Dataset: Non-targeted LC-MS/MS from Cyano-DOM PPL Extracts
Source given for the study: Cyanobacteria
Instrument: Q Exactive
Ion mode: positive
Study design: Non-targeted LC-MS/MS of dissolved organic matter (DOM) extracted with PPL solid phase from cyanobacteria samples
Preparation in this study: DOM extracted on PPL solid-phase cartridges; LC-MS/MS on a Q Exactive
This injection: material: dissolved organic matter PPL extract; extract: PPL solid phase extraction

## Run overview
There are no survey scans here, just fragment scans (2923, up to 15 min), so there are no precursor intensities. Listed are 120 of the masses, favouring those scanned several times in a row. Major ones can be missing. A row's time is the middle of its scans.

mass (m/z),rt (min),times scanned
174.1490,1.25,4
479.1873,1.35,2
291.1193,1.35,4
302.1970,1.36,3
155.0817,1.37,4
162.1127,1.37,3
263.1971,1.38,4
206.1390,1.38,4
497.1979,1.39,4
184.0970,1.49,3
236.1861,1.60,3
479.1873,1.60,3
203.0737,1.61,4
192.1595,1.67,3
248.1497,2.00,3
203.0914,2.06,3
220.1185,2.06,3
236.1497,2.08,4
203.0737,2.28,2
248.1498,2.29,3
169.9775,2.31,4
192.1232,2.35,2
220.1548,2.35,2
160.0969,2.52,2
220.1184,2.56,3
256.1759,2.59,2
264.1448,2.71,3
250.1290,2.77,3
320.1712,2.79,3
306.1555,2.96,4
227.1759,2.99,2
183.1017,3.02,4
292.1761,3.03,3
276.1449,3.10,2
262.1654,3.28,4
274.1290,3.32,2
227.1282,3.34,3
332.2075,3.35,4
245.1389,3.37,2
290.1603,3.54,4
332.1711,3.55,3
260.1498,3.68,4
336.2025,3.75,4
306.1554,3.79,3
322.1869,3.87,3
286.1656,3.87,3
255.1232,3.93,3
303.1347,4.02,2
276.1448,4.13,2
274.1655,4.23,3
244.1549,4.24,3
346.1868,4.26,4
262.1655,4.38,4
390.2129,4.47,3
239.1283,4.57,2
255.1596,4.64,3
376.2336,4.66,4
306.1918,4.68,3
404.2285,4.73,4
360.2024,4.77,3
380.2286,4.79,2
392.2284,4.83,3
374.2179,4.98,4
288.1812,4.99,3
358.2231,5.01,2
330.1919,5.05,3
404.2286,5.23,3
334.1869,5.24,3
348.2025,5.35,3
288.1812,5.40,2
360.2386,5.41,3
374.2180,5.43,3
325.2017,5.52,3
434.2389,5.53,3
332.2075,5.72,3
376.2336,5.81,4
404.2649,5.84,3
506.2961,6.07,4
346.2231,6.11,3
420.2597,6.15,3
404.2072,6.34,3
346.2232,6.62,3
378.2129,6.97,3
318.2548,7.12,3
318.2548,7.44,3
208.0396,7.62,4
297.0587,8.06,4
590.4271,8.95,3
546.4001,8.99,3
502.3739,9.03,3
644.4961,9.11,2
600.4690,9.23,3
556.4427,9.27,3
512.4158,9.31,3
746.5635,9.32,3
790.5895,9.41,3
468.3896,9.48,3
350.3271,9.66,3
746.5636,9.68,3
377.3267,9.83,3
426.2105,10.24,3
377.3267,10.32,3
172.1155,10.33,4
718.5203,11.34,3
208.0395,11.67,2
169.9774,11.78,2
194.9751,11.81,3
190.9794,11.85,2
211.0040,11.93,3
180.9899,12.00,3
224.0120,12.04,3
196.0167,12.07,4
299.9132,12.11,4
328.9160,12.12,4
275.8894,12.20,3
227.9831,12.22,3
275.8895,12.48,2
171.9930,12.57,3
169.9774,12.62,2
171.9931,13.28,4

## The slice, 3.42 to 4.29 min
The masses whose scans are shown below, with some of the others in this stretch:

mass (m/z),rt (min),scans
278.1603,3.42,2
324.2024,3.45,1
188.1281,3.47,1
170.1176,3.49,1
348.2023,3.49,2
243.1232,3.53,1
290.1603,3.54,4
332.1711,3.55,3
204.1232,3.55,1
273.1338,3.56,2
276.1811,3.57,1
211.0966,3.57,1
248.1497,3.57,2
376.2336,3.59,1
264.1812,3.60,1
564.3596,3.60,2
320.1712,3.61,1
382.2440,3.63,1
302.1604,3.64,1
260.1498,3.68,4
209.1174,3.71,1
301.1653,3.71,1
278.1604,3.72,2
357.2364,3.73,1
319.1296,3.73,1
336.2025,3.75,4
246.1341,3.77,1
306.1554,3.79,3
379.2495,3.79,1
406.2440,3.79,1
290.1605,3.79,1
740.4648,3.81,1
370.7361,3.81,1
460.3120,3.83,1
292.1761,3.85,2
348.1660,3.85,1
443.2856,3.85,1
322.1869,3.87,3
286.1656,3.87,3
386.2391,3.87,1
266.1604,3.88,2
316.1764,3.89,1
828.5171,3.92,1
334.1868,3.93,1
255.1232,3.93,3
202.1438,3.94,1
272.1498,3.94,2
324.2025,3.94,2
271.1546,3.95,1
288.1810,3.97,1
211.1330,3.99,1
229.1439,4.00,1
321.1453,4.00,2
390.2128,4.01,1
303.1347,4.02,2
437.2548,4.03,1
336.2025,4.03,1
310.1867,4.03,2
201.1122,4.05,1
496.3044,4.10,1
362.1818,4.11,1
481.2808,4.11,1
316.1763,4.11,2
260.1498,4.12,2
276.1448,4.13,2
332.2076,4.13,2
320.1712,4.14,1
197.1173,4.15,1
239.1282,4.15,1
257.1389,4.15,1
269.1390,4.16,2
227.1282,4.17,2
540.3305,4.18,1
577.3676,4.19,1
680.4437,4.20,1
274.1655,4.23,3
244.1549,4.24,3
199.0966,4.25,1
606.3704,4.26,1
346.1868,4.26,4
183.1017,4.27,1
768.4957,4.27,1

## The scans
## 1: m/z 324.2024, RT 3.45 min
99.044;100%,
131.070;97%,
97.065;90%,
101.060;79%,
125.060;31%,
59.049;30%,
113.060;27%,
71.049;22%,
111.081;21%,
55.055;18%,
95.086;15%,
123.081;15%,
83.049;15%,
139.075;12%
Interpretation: Ion C14H30NO7+, likely [M+NH4]+ of C14H26O7; structure open.
Peak assignments:
- 55.055: C4H7+
- 59.049: C3H7O+
- 71.049: C4H7O+
- 83.049: C5H7O+
- 95.086: C7H11+
- 97.065: C6H9O+
- 99.044: C5H7O2+
- 101.060: C5H9O2+
- 111.081: C7H11O+
- 113.060: C6H9O2+
- 125.060: C7H9O2+
- 131.070: C6H11O3+
- 139.075: C8H11O2+

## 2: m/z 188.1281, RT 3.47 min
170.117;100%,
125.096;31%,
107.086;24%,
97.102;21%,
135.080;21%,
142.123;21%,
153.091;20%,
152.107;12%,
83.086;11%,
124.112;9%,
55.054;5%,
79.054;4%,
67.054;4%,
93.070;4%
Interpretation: Tentatively 9-amino-9-oxononanoic acid, NC(=O)CCCCCCCC(=O)O (C9H17NO3, [M+H]+). Class: Fatty Acyls.
Chance of each structure for C9H17NO3 [M+H]+:
- 0.53 9-amino-9-oxononanoic acid, NC(=O)CCCCCCCC(=O)O
- 0.07 8-amino-7-oxononanoic acid, CC(N)C(=O)CCCCCC(=O)O
- 0.05 8-amino-2-methyl-8-oxooctanoic acid, CC(CCCCCC(N)=O)C(=O)O
- 0.35 not listed
Peak assignments:
- 55.054: C4H7+
- 79.054: C6H7+
- 83.086: C6H11+
- 97.102: C7H13+
- 107.086: C8H11+
- 124.112: C8H14N+
- 125.096: C8H13O+
- 135.080: C9H11O+
- 142.123: C8H16NO+
- 152.107: C9H14NO+
- 153.091: C9H13O2+
- 170.117: C9H16NO2+

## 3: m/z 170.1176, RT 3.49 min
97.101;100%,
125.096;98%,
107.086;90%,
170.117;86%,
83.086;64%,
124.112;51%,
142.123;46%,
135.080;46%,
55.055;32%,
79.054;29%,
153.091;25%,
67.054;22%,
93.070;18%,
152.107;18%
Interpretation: Comes out with scan 2, and together they fit one molecule, C9H17NO3, as [M+H]+ there and [M+H-H2O]+ here. That would make the ion C9H16NO2+.
Peak assignments:
- 55.055: C4H7+
- 67.054: C5H7+
- 79.054: C6H7+
- 83.086: C6H11+
- 93.070: C7H9+
- 97.101: C7H13+
- 107.086: C8H11+
- 124.112: C8H14N+
- 125.096: C8H13O+
- 135.080: C9H11O+
- 142.123: C8H16NO+
- 152.107: C9H14NO+
- 153.091: C9H13O2+
- 170.117: C9H16NO2+ (precursor)

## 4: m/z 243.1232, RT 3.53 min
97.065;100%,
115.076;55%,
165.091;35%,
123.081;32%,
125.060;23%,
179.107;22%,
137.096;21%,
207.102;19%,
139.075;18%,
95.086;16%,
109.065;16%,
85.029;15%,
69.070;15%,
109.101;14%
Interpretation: Composition C12H19O5+; not identified further.
Peak assignments:
- 69.070: C5H9+
- 85.029: C4H5O2+
- 95.086: C7H11+
- 97.065: C6H9O+
- 109.065: C7H9O+
- 109.101: C8H13+
- 115.076: C6H11O2+
- 125.060: C7H9O2+
- 137.096: C9H13O+
- 139.075: C8H11O2+
- 165.091: C10H13O2+
- 179.107: C11H15O2+
- 207.102: C12H15O3+

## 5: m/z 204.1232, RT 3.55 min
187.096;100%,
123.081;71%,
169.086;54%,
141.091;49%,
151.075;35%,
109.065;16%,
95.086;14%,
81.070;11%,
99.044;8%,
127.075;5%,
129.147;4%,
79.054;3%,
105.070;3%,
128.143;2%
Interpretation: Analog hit: gamma-Octanolactone | CCCCC1CCC(=O)O1 | [M+NH4]+ | delta +43.9898 | +CO2. Likely C9H14O4, observed as [M+NH4]+. The scaffold is a hypothesis.
Peak assignments:
- 79.054: C6H7+
- 81.070: C6H9+
- 99.044: C5H7O2+
- 127.075: C7H11O2+
- 141.091: C8H13O2+
- 151.075: C9H11O2+
- 169.086: C9H13O3+
- 187.096: C9H15O4+

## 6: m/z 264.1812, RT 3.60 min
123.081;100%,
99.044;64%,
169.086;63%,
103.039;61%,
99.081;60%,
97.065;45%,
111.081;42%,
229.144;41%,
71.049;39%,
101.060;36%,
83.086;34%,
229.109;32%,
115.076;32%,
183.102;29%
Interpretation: Ion C12H26NO5+, likely [M+NH4]+ of C12H22O5; structure open.
Peak assignments:
- 71.049: C4H7O+
- 83.086: C6H11+
- 97.065: C6H9O+
- 99.044: C5H7O2+
- 99.081: C6H11O+
- 101.060: C5H9O2+
- 103.039: C4H7O3+
- 111.081: C7H11O+
- 115.076: C6H11O2+
- 169.086: C9H13O3+
- 183.102: C10H15O3+
- 229.144: C12H21O4+

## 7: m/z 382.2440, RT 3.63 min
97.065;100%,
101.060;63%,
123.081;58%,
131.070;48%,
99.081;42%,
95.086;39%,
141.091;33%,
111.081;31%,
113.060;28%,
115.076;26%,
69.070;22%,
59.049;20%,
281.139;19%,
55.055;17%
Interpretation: Ion C17H36NO8+, likely [M+NH4]+ of C17H32O8; structure open.
Peak assignments:
- 55.055: C4H7+
- 59.049: C3H7O+
- 69.070: C5H9+
- 95.086: C7H11+
- 97.065: C6H9O+
- 99.081: C6H11O+
- 101.060: C5H9O2+
- 111.081: C7H11O+
- 113.060: C6H9O2+
- 115.076: C6H11O2+
- 131.070: C6H11O3+
- 141.091: C8H13O2+

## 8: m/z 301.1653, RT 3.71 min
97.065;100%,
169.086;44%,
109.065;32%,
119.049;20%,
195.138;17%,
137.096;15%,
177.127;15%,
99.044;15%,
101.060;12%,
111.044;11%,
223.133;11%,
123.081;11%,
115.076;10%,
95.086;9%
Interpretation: Composition C15H25O6+; not identified further.
Peak assignments:
- 95.086: C7H11+
- 97.065: C6H9O+
- 99.044: C5H7O2+
- 101.060: C5H9O2+
- 109.065: C7H9O+
- 111.044: C6H7O2+
- 115.076: C6H11O2+
- 119.049: C8H7O+
- 137.096: C9H13O+
- 169.086: C9H13O3+
- 177.127: C12H17O+
- 195.138: C12H19O2+
- 223.133: C13H19O3+

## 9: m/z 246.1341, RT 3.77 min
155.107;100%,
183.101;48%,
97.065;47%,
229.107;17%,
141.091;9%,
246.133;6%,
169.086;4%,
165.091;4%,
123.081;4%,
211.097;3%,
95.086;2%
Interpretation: Ion C11H20NO5+, likely [M+NH4]+ of C11H16O5; structure open.
Peak assignments:
- 97.065: C6H9O+
- 141.091: C8H13O2+
- 155.107: C9H15O2+
- 169.086: C9H13O3+
- 183.101: C10H15O3+
- 229.107: C11H17O5+
- 246.133: C11H20NO5+ (precursor)

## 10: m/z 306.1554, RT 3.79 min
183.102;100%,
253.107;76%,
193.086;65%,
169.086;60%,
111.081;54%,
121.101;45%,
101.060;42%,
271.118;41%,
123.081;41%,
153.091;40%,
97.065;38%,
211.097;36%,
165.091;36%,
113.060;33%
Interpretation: Ion C13H24NO7+, likely [M+NH4]+ of C13H20O7; structure open.
Peak assignments:
- 97.065: C6H9O+
- 101.060: C5H9O2+
- 111.081: C7H11O+
- 113.060: C6H9O2+
- 121.101: C9H13+
- 153.091: C9H13O2+
- 165.091: C10H13O2+
- 169.086: C9H13O3+
- 183.102: C10H15O3+
- 193.086: C11H13O3+
- 211.097: C11H15O4+
- 253.107: C13H17O5+
- 271.118: C13H19O6+

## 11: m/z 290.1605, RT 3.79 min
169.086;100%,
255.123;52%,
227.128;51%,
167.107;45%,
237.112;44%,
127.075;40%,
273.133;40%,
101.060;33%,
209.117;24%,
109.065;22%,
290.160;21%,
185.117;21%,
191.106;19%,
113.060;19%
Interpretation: Composition C13H24NO6+; not identified further.
Peak assignments:
- 101.060: C5H9O2+
- 109.065: C7H9O+
- 113.060: C6H9O2+
- 127.075: C7H11O2+
- 167.107: C10H15O2+
- 169.086: C9H13O3+
- 185.117: C10H17O3+
- 191.106: C12H15O2+
- 209.117: C12H17O3+
- 227.128: C12H19O4+
- 237.112: C13H17O4+
- 255.123: C13H19O5+
- 273.133: C13H21O6+
- 290.160: C13H24NO6+ (precursor)

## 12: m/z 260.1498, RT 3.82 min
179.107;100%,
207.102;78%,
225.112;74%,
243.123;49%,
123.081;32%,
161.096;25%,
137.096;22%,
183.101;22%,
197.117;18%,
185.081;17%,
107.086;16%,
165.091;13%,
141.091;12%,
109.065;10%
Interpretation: Ion C12H22NO5+, likely [M+NH4]+ of C12H18O5; structure open.
Peak assignments:
- 107.086: C8H11+
- 109.065: C7H9O+
- 137.096: C9H13O+
- 141.091: C8H13O2+
- 161.096: C11H13O+
- 165.091: C10H13O2+
- 179.107: C11H15O2+
- 183.101: C10H15O3+
- 185.081: C9H13O4+
- 197.117: C11H17O3+
- 207.102: C12H15O3+
- 225.112: C12H17O4+
- 243.123: C12H19O5+

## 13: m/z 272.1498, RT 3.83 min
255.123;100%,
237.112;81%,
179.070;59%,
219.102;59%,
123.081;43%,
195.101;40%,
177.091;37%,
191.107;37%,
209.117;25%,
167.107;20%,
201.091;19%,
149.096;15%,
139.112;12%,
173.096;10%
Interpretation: Composition C13H22NO5+; not identified further.
Peak assignments:
- 139.112: C9H15O+
- 149.096: C10H13O+
- 167.107: C10H15O2+
- 173.096: C12H13O+
- 177.091: C11H13O2+
- 179.070: C10H11O3+
- 191.107: C12H15O2+
- 195.101: C11H15O3+
- 201.091: C13H13O2+
- 209.117: C12H17O3+
- 219.102: C13H15O3+
- 237.112: C13H17O4+
- 255.123: C13H19O5+

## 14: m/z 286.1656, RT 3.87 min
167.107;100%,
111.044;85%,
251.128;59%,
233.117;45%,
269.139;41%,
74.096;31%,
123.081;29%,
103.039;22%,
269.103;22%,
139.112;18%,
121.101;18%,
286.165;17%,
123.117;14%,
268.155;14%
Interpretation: Composition C14H24NO5+; not identified further.
Peak assignments:
- 103.039: C4H7O3+
- 111.044: C6H7O2+
- 121.101: C9H13+
- 123.117: C9H15+
- 139.112: C9H15O+
- 167.107: C10H15O2+
- 233.117: C14H17O3+
- 251.128: C14H19O4+
- 268.155: C14H22NO4+
- 269.139: C14H21O5+
- 286.165: C14H24NO5+ (precursor)

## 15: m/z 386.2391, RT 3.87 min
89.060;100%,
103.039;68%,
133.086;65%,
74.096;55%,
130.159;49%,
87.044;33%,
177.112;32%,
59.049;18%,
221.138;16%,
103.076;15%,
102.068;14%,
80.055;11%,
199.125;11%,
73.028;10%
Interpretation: Composition C16H36NO9+; not identified further.
Peak assignments:
- 59.049: C3H7O+
- 73.028: C3H5O2+
- 87.044: C4H7O2+
- 89.060: C4H9O2+
- 103.039: C4H7O3+
- 103.076: C5H11O2+
- 133.086: C6H13O3+
- 177.112: C8H17O4+
- 221.138: C10H21O5+

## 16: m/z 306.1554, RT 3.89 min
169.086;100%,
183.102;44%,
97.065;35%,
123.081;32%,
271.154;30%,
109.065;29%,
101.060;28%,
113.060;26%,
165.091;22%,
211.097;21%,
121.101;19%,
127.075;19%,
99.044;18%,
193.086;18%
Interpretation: Ion C13H24NO7+, likely [M+NH4]+ of C13H20O7; structure open.
Peak assignments:
- 97.065: C6H9O+
- 99.044: C5H7O2+
- 101.060: C5H9O2+
- 109.065: C7H9O+
- 113.060: C6H9O2+
- 121.101: C9H13+
- 127.075: C7H11O2+
- 165.091: C10H13O2+
- 169.086: C9H13O3+
- 183.102: C10H15O3+
- 193.086: C11H13O3+
- 211.097: C11H15O4+

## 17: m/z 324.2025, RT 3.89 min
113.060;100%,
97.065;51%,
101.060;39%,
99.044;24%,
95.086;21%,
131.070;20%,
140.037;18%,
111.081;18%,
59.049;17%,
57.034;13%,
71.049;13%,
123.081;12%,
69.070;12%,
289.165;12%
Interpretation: Ion C14H30NO7+, likely [M+NH4]+ of C14H26O7; structure open.
Peak assignments:
- 57.034: C3H5O+
- 59.049: C3H7O+
- 69.070: C5H9+
- 71.049: C4H7O+
- 95.086: C7H11+
- 97.065: C6H9O+
- 99.044: C5H7O2+
- 101.060: C5H9O2+
- 111.081: C7H11O+
- 113.060: C6H9O2+
- 131.070: C6H11O3+
- 289.165: C14H25O6+

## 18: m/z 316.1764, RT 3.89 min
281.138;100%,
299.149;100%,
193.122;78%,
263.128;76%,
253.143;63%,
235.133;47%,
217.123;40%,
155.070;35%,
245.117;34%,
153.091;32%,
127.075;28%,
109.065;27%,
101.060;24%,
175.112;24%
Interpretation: Composition C15H26NO6+; not identified further.
Peak assignments:
- 101.060: C5H9O2+
- 109.065: C7H9O+
- 127.075: C7H11O2+
- 153.091: C9H13O2+
- 155.070: C8H11O3+
- 175.112: C12H15O+
- 193.122: C12H17O2+
- 217.123: C14H17O2+
- 235.133: C14H19O3+
- 245.117: C15H17O3+
- 253.143: C14H21O4+
- 263.128: C15H19O4+
- 281.138: C15H21O5+
- 299.149: C15H23O6+

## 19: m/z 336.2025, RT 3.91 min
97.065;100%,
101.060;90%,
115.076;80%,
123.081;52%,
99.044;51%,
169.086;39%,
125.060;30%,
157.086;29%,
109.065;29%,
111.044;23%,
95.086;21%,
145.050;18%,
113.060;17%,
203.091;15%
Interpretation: Composition C15H30NO7+; not identified further.
Peak assignments:
- 95.086: C7H11+
- 97.065: C6H9O+
- 99.044: C5H7O2+
- 101.060: C5H9O2+
- 109.065: C7H9O+
- 111.044: C6H7O2+
- 113.060: C6H9O2+
- 115.076: C6H11O2+
- 125.060: C7H9O2+
- 145.050: C6H9O4+
- 157.086: C8H13O3+
- 169.086: C9H13O3+
- 203.091: C9H15O5+

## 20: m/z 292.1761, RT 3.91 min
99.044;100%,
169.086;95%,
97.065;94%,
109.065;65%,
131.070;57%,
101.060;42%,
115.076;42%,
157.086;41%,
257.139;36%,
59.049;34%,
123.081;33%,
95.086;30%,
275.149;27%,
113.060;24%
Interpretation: Ion C13H26NO6+, likely [M+NH4]+ of C13H22O6; structure open.
Peak assignments:
- 59.049: C3H7O+
- 95.086: C7H11+
- 97.065: C6H9O+
- 99.044: C5H7O2+
- 101.060: C5H9O2+
- 109.065: C7H9O+
- 113.060: C6H9O2+
- 115.076: C6H11O2+
- 131.070: C6H11O3+
- 157.086: C8H13O3+
- 257.139: C13H21O5+
- 275.149: C13H23O6+

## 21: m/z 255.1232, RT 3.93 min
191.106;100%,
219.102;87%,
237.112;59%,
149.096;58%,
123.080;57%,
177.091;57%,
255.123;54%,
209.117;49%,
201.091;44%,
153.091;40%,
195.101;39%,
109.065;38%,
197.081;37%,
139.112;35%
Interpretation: Ion C13H19O5+, likely [M+H]+ of C13H18O5; structure open.
Peak assignments:
- 109.065: C7H9O+
- 139.112: C9H15O+
- 149.096: C10H13O+
- 153.091: C9H13O2+
- 177.091: C11H13O2+
- 191.106: C12H15O2+
- 195.101: C11H15O3+
- 197.081: C10H13O4+
- 201.091: C13H13O2+
- 209.117: C12H17O3+
- 219.102: C13H15O3+
- 237.112: C13H17O4+
- 255.123: C13H19O5+ (precursor)

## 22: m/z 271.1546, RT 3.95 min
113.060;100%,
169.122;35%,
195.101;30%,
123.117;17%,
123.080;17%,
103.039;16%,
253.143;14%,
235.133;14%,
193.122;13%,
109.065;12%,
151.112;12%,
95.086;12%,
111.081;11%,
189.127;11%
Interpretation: Composition C14H23O5+; not identified further.
Peak assignments:
- 95.086: C7H11+
- 103.039: C4H7O3+
- 109.065: C7H9O+
- 111.081: C7H11O+
- 113.060: C6H9O2+
- 123.117: C9H15+
- 151.112: C10H15O+
- 169.122: C10H17O2+
- 189.127: C13H17O+
- 193.122: C12H17O2+
- 195.101: C11H15O3+
- 235.133: C14H19O3+
- 253.143: C14H21O4+

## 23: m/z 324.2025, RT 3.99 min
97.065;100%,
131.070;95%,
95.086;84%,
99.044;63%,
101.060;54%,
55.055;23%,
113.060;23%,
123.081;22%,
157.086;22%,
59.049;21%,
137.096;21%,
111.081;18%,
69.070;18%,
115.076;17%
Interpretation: Ion C14H30NO7+, likely [M+NH4]+ of C14H26O7; structure open.
Peak assignments:
- 55.055: C4H7+
- 59.049: C3H7O+
- 69.070: C5H9+
- 95.086: C7H11+
- 97.065: C6H9O+
- 99.044: C5H7O2+
- 101.060: C5H9O2+
- 111.081: C7H11O+
- 113.060: C6H9O2+
- 115.076: C6H11O2+
- 131.070: C6H11O3+
- 137.096: C9H13O+
- 157.086: C8H13O3+

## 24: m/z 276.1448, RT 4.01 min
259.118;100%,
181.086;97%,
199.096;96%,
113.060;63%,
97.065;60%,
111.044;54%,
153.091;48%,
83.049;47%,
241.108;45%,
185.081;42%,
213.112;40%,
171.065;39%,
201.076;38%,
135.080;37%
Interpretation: Ion C12H22NO6+, likely [M+NH4]+ of C12H18O6; structure open.
Peak assignments:
- 83.049: C5H7O+
- 97.065: C6H9O+
- 111.044: C6H7O2+
- 113.060: C6H9O2+
- 135.080: C9H11O+
- 153.091: C9H13O2+
- 171.065: C8H11O4+
- 181.086: C10H13O3+
- 185.081: C9H13O4+
- 199.096: C10H15O4+
- 201.076: C9H13O5+
- 213.112: C11H17O4+
- 241.108: C12H17O5+
- 259.118: C12H19O6+

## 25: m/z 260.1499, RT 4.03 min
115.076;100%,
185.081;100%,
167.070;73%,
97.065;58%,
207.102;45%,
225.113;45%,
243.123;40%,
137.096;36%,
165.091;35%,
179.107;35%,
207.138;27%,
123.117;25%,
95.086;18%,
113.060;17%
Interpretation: Composition C12H22NO5+; not identified further.
Peak assignments:
- 95.086: C7H11+
- 97.065: C6H9O+
- 113.060: C6H9O2+
- 115.076: C6H11O2+
- 123.117: C9H15+
- 137.096: C9H13O+
- 165.091: C10H13O2+
- 167.070: C9H11O3+
- 179.107: C11H15O2+
- 185.081: C9H13O4+
- 207.102: C12H15O3+
- 225.113: C12H17O4+
- 243.123: C12H19O5+

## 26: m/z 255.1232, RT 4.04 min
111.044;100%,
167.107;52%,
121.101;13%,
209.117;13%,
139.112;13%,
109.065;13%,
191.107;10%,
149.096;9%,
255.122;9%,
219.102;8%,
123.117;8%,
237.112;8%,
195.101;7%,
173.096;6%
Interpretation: Composition C13H19O5+; not identified further.
Peak assignments:
- 109.065: C7H9O+
- 111.044: C6H7O2+
- 121.101: C9H13+
- 123.117: C9H15+
- 139.112: C9H15O+
- 149.096: C10H13O+
- 167.107: C10H15O2+
- 173.096: C12H13O+
- 191.107: C12H15O2+
- 195.101: C11H15O3+
- 209.117: C12H17O3+
- 219.102: C13H15O3+
- 237.112: C13H17O4+
- 255.122: C13H19O5+ (precursor)

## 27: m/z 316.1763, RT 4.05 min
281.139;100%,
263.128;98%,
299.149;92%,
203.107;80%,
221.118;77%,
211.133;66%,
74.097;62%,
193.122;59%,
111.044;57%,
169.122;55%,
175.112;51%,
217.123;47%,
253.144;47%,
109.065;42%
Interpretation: Composition C15H26NO6+; not identified further.
Peak assignments:
- 109.065: C7H9O+
- 111.044: C6H7O2+
- 169.122: C10H17O2+
- 175.112: C12H15O+
- 193.122: C12H17O2+
- 203.107: C13H15O2+
- 211.133: C12H19O3+
- 217.123: C14H17O2+
- 221.118: C13H17O3+
- 253.144: C14H21O4+
- 263.128: C15H19O4+
- 281.139: C15H21O5+
- 299.149: C15H23O6+

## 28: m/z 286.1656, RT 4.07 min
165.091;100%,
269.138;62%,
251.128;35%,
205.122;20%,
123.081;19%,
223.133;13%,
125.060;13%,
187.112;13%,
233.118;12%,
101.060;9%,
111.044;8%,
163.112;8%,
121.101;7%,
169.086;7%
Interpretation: Composition C14H24NO5+; not identified further.
Peak assignments:
- 101.060: C5H9O2+
- 111.044: C6H7O2+
- 121.101: C9H13+
- 125.060: C7H9O2+
- 163.112: C11H15O+
- 165.091: C10H13O2+
- 169.086: C9H13O3+
- 187.112: C13H15O+
- 205.122: C13H17O2+
- 223.133: C13H19O3+
- 233.118: C14H17O3+
- 251.128: C14H19O4+
- 269.138: C14H21O5+

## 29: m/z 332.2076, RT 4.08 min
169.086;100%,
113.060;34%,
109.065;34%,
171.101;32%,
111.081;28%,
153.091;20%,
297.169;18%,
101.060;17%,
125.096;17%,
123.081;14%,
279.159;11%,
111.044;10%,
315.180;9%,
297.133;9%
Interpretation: Ion C16H30NO6+, likely [M+NH4]+ of C16H26O6; structure open.
Peak assignments:
- 101.060: C5H9O2+
- 109.065: C7H9O+
- 111.044: C6H7O2+
- 111.081: C7H11O+
- 113.060: C6H9O2+
- 125.096: C8H13O+
- 153.091: C9H13O2+
- 169.086: C9H13O3+
- 171.101: C9H15O3+
- 279.159: C16H23O4+
- 297.169: C16H25O5+
- 315.180: C16H27O6+

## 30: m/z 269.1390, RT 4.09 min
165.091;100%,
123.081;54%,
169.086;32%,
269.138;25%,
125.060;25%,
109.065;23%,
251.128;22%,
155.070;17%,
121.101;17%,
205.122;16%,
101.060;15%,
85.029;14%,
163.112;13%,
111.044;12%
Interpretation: Composition C14H21O5+; not identified further.
Peak assignments:
- 85.029: C4H5O2+
- 101.060: C5H9O2+
- 109.065: C7H9O+
- 111.044: C6H7O2+
- 121.101: C9H13+
- 125.060: C7H9O2+
- 155.070: C8H11O3+
- 163.112: C11H15O+
- 165.091: C10H13O2+
- 169.086: C9H13O3+
- 205.122: C13H17O2+
- 251.128: C14H19O4+
- 269.138: C14H21O5+ (precursor)

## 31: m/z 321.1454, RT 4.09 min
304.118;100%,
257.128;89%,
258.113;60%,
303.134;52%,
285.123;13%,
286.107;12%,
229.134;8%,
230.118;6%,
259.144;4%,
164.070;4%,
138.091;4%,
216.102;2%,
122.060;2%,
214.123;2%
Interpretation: Composition C16H21N2O5+; not identified further.
Peak assignments:
- 164.070: C9H10NO2+
- 229.134: C14H17N2O+
- 230.118: C14H16NO2+
- 257.128: C15H17N2O2+
- 258.113: C15H16NO3+
- 259.144: C15H19N2O2+
- 285.123: C16H17N2O3+
- 286.107: C16H16NO4+
- 303.134: C16H19N2O4+
- 304.118: C16H18NO5+

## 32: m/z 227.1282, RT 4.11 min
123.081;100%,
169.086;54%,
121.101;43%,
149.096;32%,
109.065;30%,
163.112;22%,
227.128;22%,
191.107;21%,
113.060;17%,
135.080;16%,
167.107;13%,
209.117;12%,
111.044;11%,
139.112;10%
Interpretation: Composition C12H19O4+; not identified further.
Peak assignments:
- 109.065: C7H9O+
- 111.044: C6H7O2+
- 113.060: C6H9O2+
- 121.101: C9H13+
- 135.080: C9H11O+
- 139.112: C9H15O+
- 149.096: C10H13O+
- 163.112: C11H15O+
- 167.107: C10H15O2+
- 169.086: C9H13O3+
- 191.107: C12H15O2+
- 209.117: C12H17O3+
- 227.128: C12H19O4+ (precursor)

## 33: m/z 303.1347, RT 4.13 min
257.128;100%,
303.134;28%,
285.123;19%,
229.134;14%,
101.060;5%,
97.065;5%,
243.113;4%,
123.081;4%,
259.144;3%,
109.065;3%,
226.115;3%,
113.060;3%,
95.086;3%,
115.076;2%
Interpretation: Composition C16H19N2O4+; not identified further.
Peak assignments:
- 97.065: C6H9O+
- 101.060: C5H9O2+
- 229.134: C14H17N2O+
- 257.128: C15H17N2O2+
- 285.123: C16H17N2O3+
- 303.134: C16H19N2O4+ (precursor)

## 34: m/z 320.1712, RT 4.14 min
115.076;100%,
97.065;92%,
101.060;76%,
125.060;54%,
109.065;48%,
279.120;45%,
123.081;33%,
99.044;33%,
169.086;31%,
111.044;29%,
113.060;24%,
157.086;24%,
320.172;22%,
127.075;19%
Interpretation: Ion C14H26NO7+, likely [M+NH4]+ of C14H22O7; structure open.
Peak assignments:
- 97.065: C6H9O+
- 99.044: C5H7O2+
- 101.060: C5H9O2+
- 109.065: C7H9O+
- 111.044: C6H7O2+
- 113.060: C6H9O2+
- 115.076: C6H11O2+
- 125.060: C7H9O2+
- 127.075: C7H11O2+
- 157.086: C8H13O3+
- 169.086: C9H13O3+
- 320.172: C14H26NO7+ (precursor)

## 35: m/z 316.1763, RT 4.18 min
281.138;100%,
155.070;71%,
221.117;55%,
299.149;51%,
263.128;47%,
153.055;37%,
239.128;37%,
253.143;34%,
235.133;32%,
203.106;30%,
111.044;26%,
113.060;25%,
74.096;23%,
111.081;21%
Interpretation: Composition C15H26NO6+; not identified further.
Peak assignments:
- 111.044: C6H7O2+
- 111.081: C7H11O+
- 113.060: C6H9O2+
- 153.055: C8H9O3+
- 155.070: C8H11O3+
- 203.106: C13H15O2+
- 221.117: C13H17O3+
- 235.133: C14H19O3+
- 239.128: C13H19O4+
- 253.143: C14H21O4+
- 263.128: C15H19O4+
- 281.138: C15H21O5+
- 299.149: C15H23O6+

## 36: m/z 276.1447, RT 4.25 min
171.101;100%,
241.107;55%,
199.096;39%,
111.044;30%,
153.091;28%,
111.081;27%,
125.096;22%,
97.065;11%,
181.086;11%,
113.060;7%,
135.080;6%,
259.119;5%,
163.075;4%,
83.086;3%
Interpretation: Composition C12H22NO6+; not identified further.
Peak assignments:
- 97.065: C6H9O+
- 111.044: C6H7O2+
- 111.081: C7H11O+
- 113.060: C6H9O2+
- 125.096: C8H13O+
- 135.080: C9H11O+
- 153.091: C9H13O2+
- 163.075: C10H11O2+
- 171.101: C9H15O3+
- 181.086: C10H13O3+
- 199.096: C10H15O4+
- 241.107: C12H17O5+
- 259.119: C12H19O6+

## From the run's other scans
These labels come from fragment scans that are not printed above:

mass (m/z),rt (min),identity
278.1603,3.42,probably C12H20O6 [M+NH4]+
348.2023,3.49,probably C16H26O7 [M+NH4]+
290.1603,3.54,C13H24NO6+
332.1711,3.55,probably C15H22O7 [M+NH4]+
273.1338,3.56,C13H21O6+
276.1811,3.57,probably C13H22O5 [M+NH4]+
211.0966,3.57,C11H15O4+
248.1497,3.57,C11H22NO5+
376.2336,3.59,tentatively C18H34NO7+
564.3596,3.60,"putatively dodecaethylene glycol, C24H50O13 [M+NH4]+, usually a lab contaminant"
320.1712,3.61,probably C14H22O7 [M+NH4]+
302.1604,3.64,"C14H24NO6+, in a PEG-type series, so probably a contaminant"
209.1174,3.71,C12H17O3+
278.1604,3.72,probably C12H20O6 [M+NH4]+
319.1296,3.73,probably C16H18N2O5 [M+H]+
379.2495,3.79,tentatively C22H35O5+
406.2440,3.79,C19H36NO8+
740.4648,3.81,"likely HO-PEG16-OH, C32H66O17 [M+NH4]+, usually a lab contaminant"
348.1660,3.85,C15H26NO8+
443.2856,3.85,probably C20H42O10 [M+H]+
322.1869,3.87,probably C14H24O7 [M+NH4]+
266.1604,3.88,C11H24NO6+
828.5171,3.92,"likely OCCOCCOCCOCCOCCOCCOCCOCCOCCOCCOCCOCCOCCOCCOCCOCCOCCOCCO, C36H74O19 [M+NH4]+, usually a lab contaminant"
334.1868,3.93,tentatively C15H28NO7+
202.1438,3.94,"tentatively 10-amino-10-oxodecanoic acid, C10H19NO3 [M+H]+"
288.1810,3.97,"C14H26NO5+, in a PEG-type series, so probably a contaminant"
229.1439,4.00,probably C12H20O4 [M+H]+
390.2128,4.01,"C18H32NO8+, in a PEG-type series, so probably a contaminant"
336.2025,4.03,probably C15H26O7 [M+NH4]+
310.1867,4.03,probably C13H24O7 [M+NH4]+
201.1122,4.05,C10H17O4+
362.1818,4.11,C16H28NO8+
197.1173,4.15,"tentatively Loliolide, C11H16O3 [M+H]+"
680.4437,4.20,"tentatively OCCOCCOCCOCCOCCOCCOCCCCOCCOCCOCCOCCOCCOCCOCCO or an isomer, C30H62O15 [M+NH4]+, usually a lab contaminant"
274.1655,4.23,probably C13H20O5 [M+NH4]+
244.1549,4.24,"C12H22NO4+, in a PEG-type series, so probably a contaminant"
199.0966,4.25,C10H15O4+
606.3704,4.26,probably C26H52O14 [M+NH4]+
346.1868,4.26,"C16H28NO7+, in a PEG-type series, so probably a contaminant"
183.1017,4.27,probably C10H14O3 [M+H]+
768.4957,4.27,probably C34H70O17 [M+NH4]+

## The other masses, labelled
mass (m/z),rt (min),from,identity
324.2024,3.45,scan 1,probably C14H26O7 [M+NH4]+
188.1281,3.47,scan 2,"tentatively 9-amino-9-oxononanoic acid, C9H17NO3 [M+H]+"
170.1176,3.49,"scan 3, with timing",probably [M+H-H2O]+ of the molecule that gives 188.1281 (tentatively 9-amino-9-oxononanoic acid)
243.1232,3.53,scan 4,C12H19O5+
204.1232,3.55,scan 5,probably C9H14O4 [M+NH4]+
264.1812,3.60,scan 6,probably C12H22O5 [M+NH4]+
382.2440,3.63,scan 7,probably C17H32O8 [M+NH4]+
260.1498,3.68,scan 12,probably C12H18O5 [M+NH4]+
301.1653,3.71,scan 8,C15H25O6+
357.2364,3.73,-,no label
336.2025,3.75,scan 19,C15H30NO7+
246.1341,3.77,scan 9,probably C11H16O5 [M+NH4]+
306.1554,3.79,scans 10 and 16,probably C13H20O7 [M+NH4]+
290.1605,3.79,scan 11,C13H24NO6+
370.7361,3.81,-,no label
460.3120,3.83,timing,probably [M+NH4]+ of the molecule that gives 443.2856 (C20H42O10)
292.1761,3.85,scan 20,probably C13H22O6 [M+NH4]+
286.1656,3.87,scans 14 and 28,C14H24NO5+
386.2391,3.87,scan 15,C16H36NO9+
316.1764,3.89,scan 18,C15H26NO6+
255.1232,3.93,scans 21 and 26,probably C13H18O5 [M+H]+
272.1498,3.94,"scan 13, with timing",probably [M+NH4]+ of the molecule that gives 255.1232 (C13H18O5)
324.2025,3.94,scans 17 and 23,probably C14H26O7 [M+NH4]+
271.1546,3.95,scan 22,C14H23O5+
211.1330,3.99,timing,probably [M+H-H2O]+ of the molecule that gives 229.1439 (C12H20O4)
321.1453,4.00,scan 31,C16H21N2O5+
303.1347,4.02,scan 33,C16H19N2O4+
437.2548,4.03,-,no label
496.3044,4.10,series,"probably an ethoxylated polymer, one of a series with steps of C2H4O"
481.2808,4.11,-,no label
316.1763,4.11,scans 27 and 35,C15H26NO6+
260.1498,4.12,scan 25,C12H22NO5+
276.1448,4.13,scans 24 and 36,probably C12H18O6 [M+NH4]+
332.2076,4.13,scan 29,"probably C16H26O6 [M+NH4]+, in a PEG-type series, so probably a contaminant"
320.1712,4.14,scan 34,probably C14H22O7 [M+NH4]+
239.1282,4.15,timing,probably [M+H-H2O]+ of the molecule that gives 274.1655 (C13H20O5)
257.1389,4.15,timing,probably [M+H]+ of the molecule that gives 274.1655 (C13H20O5)
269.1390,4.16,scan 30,C14H21O5+
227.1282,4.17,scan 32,C12H19O4+
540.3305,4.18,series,"probably an ethoxylated polymer, one of a series with steps of C2H4O"
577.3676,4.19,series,"probably an ethoxylated polymer, one of a series with steps of C2H4O"

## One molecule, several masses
- At 3.47 min, 2 masses probably come from one molecule, tentatively 9-amino-9-oxononanoic acid (C9H17NO3): 188.1281 [M+H]+ and 170.1176 [M+H-H2O]+.
- At 3.85 min, 2 masses probably come from one molecule, C20H42O10: 443.2856 [M+H]+ and 460.3120 [M+NH4]+.
- At 3.93 min, 2 masses probably come from one molecule, C13H18O5: 255.1232 [M+H]+ and 272.1498 [M+NH4]+.
- At 4.00 min, 2 masses probably come from one molecule, C12H20O4: 229.1439 [M+H]+ and 211.1330 [M+H-H2O]+.
- At 4.23 min, 3 masses probably come from one molecule, C13H20O5: 274.1655 [M+NH4]+, 257.1389 [M+H]+ and 239.1282 [M+H-H2O]+.